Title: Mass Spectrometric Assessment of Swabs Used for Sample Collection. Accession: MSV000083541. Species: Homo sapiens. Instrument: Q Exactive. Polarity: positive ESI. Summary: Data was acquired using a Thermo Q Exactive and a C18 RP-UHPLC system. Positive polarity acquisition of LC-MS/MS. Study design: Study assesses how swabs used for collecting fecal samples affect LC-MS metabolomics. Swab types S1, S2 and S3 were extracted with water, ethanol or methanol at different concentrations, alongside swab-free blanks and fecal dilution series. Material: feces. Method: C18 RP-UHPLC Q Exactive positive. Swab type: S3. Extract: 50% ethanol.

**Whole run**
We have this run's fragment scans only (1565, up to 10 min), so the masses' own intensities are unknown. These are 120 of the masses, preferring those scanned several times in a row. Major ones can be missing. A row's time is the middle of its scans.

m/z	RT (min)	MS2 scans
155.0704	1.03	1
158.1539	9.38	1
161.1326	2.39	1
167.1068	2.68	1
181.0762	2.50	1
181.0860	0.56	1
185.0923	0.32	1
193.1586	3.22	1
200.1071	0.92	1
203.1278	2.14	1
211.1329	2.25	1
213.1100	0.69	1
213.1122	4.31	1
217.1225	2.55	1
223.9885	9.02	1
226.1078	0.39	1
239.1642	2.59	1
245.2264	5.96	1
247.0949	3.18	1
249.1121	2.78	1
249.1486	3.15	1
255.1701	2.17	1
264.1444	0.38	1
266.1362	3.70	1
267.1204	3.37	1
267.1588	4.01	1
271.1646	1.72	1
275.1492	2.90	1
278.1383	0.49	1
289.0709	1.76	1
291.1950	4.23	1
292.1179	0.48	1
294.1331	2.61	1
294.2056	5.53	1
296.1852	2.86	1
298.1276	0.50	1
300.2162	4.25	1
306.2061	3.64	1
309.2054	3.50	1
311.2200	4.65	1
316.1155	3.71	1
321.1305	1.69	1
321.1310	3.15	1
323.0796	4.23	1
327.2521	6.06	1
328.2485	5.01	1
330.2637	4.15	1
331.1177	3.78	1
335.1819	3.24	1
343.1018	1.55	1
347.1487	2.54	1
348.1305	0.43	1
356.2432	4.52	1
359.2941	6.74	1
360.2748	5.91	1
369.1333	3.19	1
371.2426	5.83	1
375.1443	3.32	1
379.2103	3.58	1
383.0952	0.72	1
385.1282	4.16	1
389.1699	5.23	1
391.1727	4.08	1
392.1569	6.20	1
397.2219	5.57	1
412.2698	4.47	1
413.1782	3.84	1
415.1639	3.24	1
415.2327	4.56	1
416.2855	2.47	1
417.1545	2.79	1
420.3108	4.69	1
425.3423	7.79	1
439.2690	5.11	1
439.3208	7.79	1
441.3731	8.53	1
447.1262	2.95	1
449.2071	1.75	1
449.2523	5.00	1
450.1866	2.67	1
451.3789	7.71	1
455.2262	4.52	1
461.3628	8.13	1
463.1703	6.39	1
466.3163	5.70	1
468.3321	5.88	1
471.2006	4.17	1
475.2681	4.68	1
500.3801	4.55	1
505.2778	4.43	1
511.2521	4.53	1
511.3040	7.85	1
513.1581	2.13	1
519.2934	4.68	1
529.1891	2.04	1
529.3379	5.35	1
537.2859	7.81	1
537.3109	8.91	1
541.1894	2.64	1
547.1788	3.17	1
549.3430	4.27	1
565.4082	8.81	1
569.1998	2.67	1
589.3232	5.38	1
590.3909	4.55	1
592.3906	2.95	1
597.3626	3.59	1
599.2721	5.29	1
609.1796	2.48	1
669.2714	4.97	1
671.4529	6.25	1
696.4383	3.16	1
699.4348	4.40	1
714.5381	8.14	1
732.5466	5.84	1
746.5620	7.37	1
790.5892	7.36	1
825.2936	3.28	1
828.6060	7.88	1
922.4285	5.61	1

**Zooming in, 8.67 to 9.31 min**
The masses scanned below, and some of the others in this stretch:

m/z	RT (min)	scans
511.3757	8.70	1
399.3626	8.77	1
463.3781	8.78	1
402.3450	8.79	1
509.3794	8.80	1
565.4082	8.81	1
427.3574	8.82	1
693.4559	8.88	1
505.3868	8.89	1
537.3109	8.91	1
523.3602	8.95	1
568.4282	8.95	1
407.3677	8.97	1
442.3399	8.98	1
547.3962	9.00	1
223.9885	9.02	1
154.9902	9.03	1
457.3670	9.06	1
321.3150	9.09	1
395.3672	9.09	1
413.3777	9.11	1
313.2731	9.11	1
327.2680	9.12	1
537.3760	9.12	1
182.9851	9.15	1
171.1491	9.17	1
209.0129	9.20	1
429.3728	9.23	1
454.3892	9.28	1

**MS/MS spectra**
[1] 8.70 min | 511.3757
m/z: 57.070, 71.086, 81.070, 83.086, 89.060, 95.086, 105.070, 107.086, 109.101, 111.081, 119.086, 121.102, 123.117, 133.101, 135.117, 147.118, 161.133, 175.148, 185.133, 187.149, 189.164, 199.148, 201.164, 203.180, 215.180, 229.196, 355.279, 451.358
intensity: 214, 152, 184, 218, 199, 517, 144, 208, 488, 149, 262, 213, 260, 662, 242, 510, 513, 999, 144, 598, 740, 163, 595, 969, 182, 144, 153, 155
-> Composition C33H51O4+; not identified further.
Fragment ions:
451.358 C31H47O2+ (loss of C2H4O2)
229.196 C17H25+
215.180 C16H23+
203.180 C15H23+
201.164 C15H21+
199.148 C15H19+
189.164 C14H21+
187.149 C14H19+
185.133 C14H17+
175.148 C13H19+
161.133 C12H17+
147.118 C11H15+
135.117 C10H15+
133.101 C10H13+
123.117 C9H15+
121.102 C9H13+
119.086 C9H11+
111.081 C7H11O+
109.101 C8H13+
107.086 C8H11+
105.070 C8H9+
95.086 C7H11+
83.086 C6H11+
81.070 C6H9+
71.086 C5H11+
57.070 C4H9+

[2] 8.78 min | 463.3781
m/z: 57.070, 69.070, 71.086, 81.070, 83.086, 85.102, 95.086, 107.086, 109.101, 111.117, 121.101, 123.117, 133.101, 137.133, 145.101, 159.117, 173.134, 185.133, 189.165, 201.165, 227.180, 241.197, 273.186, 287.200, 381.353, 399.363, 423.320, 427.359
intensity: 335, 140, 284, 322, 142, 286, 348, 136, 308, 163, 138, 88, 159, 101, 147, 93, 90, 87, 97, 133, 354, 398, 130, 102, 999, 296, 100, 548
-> C29H51O4+; most likely C29H50O4 as [M+H]+. No structure assigned.
Ranked candidates for C29H50O4 [M+H]+:
CCC(CCC(C)C1CCC2C3COC(=O)C4CC(O)C(O)CC4(C)C3CCC12C)C(C)C (6%)
CC(C)C(C)C(C)CC(C)(O)C1=CCC2C3CC(O)C4(O)CC(O)CCC4(C)C3CCC12C (4%)
none of these (90%)
Fragment ions:
427.359 C29H47O2+ (loss of 2 H2O)
399.363 C28H47O+ (loss of CH2O2 + H2O)
381.353 C28H45+
241.197 C18H25+
227.180 C17H23+
201.165 C15H21+
189.165 C14H21+
185.133 C14H17+
173.134 C13H17+
159.117 C12H15+
145.101 C11H13+
137.133 C10H17+
133.101 C10H13+
123.117 C9H15+
121.101 C9H13+
111.117 C8H15+
109.101 C8H13+
107.086 C8H11+
95.086 C7H11+
85.102 C6H13+
83.086 C6H11+
81.070 C6H9+
71.086 C5H11+
69.070 C5H9+
57.070 C4H9+

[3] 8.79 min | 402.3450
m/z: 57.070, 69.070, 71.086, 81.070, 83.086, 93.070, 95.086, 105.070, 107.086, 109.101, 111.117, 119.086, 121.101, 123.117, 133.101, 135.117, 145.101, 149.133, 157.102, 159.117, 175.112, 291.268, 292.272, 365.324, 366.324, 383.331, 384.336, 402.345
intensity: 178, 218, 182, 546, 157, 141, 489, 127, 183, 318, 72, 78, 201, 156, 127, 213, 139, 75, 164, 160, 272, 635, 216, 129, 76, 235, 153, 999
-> C27H45O2+; most likely C27H44O2 as [M+H]+. No structure assigned. The selected precursor is its M+1 isotope peak.

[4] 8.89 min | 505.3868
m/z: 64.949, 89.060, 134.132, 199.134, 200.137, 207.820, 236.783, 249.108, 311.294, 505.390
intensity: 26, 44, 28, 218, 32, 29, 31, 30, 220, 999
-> Ion formula probably C29H54NaO5+. Another ion of the same compound would help confirm this.
Fragment ions:
505.390 precursor
311.294 C20H39O2+
199.134 C11H19O3+

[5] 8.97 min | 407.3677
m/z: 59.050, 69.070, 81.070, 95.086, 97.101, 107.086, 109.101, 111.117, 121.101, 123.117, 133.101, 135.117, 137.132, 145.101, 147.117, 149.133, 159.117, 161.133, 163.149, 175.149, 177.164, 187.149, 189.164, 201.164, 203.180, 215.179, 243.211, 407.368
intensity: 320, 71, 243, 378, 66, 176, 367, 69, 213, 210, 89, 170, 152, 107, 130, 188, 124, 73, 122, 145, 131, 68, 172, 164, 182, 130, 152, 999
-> Composition C30H47+; not identified further.
Fragment ions:
407.368 precursor
243.211 C18H27+
215.179 C16H23+
203.180 C15H23+
201.164 C15H21+
189.164 C14H21+
187.149 C14H19+
177.164 C13H21+
175.149 C13H19+
163.149 C12H19+
161.133 C12H17+
159.117 C12H15+
149.133 C11H17+
147.117 C11H15+
145.101 C11H13+
137.132 C10H17+
135.117 C10H15+
133.101 C10H13+
123.117 C9H15+
121.101 C9H13+
111.117 C8H15+
109.101 C8H13+
107.086 C8H11+
97.101 C7H13+
95.086 C7H11+
81.070 C6H9+
69.070 C5H9+

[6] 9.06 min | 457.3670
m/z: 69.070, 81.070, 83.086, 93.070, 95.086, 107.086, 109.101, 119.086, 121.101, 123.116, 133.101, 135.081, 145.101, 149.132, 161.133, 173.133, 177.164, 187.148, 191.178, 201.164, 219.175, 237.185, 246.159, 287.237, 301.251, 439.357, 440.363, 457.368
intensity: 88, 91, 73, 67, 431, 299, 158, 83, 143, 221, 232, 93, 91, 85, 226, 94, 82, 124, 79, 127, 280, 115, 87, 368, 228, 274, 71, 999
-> C30H49O3+; most likely C30H48O3 as [M+H]+. No structure assigned.
Fragment ions:
457.368 precursor
439.357 C30H47O2+ (loss of H2O)
287.237 C20H31O+
237.185 C15H25O2+
219.175 C15H23O+
201.164 C15H21+
187.148 C14H19+
177.164 C13H21+
173.133 C13H17+
161.133 C12H17+
149.132 C11H17+
145.101 C11H13+
135.081 C9H11O+
133.101 C10H13+
123.116 C9H15+
121.101 C9H13+
119.086 C9H11+
109.101 C8H13+
107.086 C8H11+
95.086 C7H11+
93.070 C7H9+
83.086 C6H11+
81.070 C6H9+
69.070 C5H9+

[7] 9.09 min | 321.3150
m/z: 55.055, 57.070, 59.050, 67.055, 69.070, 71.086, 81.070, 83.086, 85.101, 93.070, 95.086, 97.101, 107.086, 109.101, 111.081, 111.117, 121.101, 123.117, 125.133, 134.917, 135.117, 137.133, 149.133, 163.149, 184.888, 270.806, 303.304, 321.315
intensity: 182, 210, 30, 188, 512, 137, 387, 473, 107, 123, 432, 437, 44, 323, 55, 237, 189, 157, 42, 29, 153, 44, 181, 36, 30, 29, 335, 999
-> Composition C22H41O+; not identified further.
Fragment ions:
321.315 precursor
303.304 C22H39+ (loss of H2O)
163.149 C12H19+
149.133 C11H17+
137.133 C10H17+
135.117 C10H15+
125.133 C9H17+
123.117 C9H15+
121.101 C9H13+
111.117 C8H15+
111.081 C7H11O+
109.101 C8H13+
107.086 C8H11+
97.101 C7H13+
95.086 C7H11+
93.070 C7H9+
85.101 C6H13+
83.086 C6H11+
81.070 C6H9+
71.086 C5H11+
69.070 C5H9+
67.055 C5H7+
59.050 C3H7O+
57.070 C4H9+
55.055 C4H7+

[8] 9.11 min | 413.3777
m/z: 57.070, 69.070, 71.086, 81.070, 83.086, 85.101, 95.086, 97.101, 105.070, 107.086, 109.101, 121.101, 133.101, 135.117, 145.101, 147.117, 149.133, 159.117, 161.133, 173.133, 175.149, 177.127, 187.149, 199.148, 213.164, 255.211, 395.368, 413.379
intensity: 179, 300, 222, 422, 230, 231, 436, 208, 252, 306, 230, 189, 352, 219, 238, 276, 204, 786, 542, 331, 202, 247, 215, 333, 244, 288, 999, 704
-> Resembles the [M+H-H2O]+ spectrum of 7alpha-Hydroxycholesterol (CC(C)CCCC(C)C1CCC2C3C(O)C=C4CC(O)CCC4(C)C3CCC12C, m/z 385.3465); the precursor differs by +C2H4. Ion formula C29H49O+.
Fragment ions:
413.379 precursor
395.368 C29H47+ (loss of H2O)
255.211 C19H27+
213.164 C16H21+
199.148 C15H19+
187.149 C14H19+
177.127 C12H17O+
175.149 C13H19+
173.133 C13H17+
161.133 C12H17+
159.117 C12H15+
149.133 C11H17+
147.117 C11H15+
145.101 C11H13+
135.117 C10H15+
133.101 C10H13+
121.101 C9H13+
109.101 C8H13+
107.086 C8H11+
105.070 C8H9+
97.101 C7H13+
95.086 C7H11+
85.101 C6H13+
83.086 C6H11+
81.070 C6H9+
71.086 C5H11+
69.070 C5H9+
57.070 C4H9+

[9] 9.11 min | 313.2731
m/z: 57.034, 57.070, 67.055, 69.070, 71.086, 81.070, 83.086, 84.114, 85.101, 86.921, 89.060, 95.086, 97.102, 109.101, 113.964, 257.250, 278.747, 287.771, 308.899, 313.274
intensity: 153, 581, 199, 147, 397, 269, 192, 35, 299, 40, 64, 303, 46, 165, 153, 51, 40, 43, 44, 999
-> Composition C19H37O3+; not identified further.
Fragment ions:
313.274 precursor
109.101 C8H13+
97.102 C7H13+
95.086 C7H11+
85.101 C6H13+
83.086 C6H11+
81.070 C6H9+
71.086 C5H11+
69.070 C5H9+
67.055 C5H7+
57.070 C4H9+
57.034 C3H5O+

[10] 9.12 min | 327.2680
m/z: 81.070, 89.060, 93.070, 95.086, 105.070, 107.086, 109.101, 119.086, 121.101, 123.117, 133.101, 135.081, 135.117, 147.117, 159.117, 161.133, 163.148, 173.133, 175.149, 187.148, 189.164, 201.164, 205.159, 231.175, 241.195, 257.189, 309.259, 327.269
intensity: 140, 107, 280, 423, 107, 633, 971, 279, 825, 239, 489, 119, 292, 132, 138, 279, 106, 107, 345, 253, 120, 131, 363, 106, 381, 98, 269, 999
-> Composition C23H35O+; not identified further.
Fragment ions:
327.269 precursor
309.259 C23H33+ (loss of H2O)
257.189 C18H25O+ (loss of C5H10)
241.195 C18H25+ (loss of C5H10O)
231.175 C16H23O+ (loss of C7H12)
205.159 C14H21O+
201.164 C15H21+
189.164 C14H21+
187.148 C14H19+
175.149 C13H19+
173.133 C13H17+
163.148 C12H19+
161.133 C12H17+
159.117 C12H15+
147.117 C11H15+
135.117 C10H15+
135.081 C9H11O+
133.101 C10H13+
123.117 C9H15+
121.101 C9H13+
119.086 C9H11+
109.101 C8H13+
107.086 C8H11+
105.070 C8H9+
95.086 C7H11+
93.070 C7H9+
81.070 C6H9+

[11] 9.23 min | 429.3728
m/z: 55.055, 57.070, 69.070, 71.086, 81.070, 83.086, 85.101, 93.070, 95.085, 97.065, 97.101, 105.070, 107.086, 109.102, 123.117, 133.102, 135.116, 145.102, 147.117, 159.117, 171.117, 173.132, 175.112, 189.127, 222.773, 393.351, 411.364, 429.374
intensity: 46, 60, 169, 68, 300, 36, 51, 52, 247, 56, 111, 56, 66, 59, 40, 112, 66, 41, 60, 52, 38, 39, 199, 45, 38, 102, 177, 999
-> C29H49O2+; most likely C29H48O2 as [M+H]+. No structure assigned.
Ranked candidates for C29H48O2 [M+H]+:
CCC(CCC(C)C1CCC2C3C(=O)C=C4CC(O)CCC4(C)C3CCC12C)C(C)C (46%)
Stigmastane-3,6-dione, CCC(CCC(C)C1CCC2C3CC(=O)C4CC(=O)CCC4(C)C3CCC12C)C(C)C (8%)
CCC(CCC(C)C1CCC2C3C(C=O)=C4CC(O)CCC4(C)C3CCC12C)C(C)C (4%)
CCC(CCC(C)C1CCC2C3C(=O)C(=O)C4CCCCC4(C)C3CCC12C)C(C)C (3%)
none of these (39%)
Fragment ions:
429.374 precursor
411.364 C29H47O+ (loss of H2O)
393.351 C29H45+ (loss of 2 H2O)
189.127 C13H17O+
175.112 C12H15O+
173.132 C13H17+
171.117 C13H15+
159.117 C12H15+
147.117 C11H15+
145.102 C11H13+
135.116 C10H15+
133.102 C10H13+
123.117 C9H15+
109.102 C8H13+
107.086 C8H11+
105.070 C8H9+
97.101 C7H13+
97.065 C6H9O+
95.085 C7H11+
93.070 C7H9+
85.101 C6H13+
83.086 C6H11+
81.070 C6H9+
71.086 C5H11+
69.070 C5H9+
57.070 C4H9+
55.055 C4H7+

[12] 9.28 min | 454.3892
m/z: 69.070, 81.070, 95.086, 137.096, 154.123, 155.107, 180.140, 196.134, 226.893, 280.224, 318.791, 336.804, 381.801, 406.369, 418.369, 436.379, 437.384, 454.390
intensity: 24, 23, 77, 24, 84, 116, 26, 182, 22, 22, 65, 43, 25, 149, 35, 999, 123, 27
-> Composition C27H52NO4+; not identified further.
Fragment ions:
454.390 precursor
436.379 C27H50NO3+ (loss of H2O)
406.369 C26H48NO2+ (loss of CH4O2)
196.134 C11H18NO2+
155.107 C9H15O2+
154.123 C9H16NO+
95.086 C7H11+

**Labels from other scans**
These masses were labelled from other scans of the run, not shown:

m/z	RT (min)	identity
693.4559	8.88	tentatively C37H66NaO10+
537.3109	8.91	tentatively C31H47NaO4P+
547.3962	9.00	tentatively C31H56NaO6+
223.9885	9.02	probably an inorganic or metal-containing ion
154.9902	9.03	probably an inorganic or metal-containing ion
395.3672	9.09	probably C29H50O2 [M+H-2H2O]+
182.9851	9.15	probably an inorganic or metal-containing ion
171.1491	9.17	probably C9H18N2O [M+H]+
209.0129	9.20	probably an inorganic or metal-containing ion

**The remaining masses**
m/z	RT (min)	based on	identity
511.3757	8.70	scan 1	C33H51O4+
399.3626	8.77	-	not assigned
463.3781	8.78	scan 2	probably C29H50O4 [M+H]+
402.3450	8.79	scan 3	perhaps an isotope peak of C27H45O2+
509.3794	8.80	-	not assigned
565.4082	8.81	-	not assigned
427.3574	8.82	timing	probably [M+H-2H2O]+ of the molecule that gives 463.3781 (C29H50O4)
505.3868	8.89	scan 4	tentatively C29H54NaO5+
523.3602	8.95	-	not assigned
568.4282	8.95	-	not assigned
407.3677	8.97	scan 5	C30H47+
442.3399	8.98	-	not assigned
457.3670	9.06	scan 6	probably C30H48O3 [M+H]+
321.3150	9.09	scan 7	C22H41O+
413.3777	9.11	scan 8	C29H49O+
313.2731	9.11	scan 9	C19H37O3+
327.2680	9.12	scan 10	C23H35O+
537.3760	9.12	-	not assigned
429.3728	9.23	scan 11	probably C29H48O2 [M+H]+
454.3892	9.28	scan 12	C27H52NO4+

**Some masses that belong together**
- At 8.78 min, 2 masses probably come from one molecule, C29H50O4: 463.3781 [M+H]+ and 427.3574 [M+H-2H2O]+.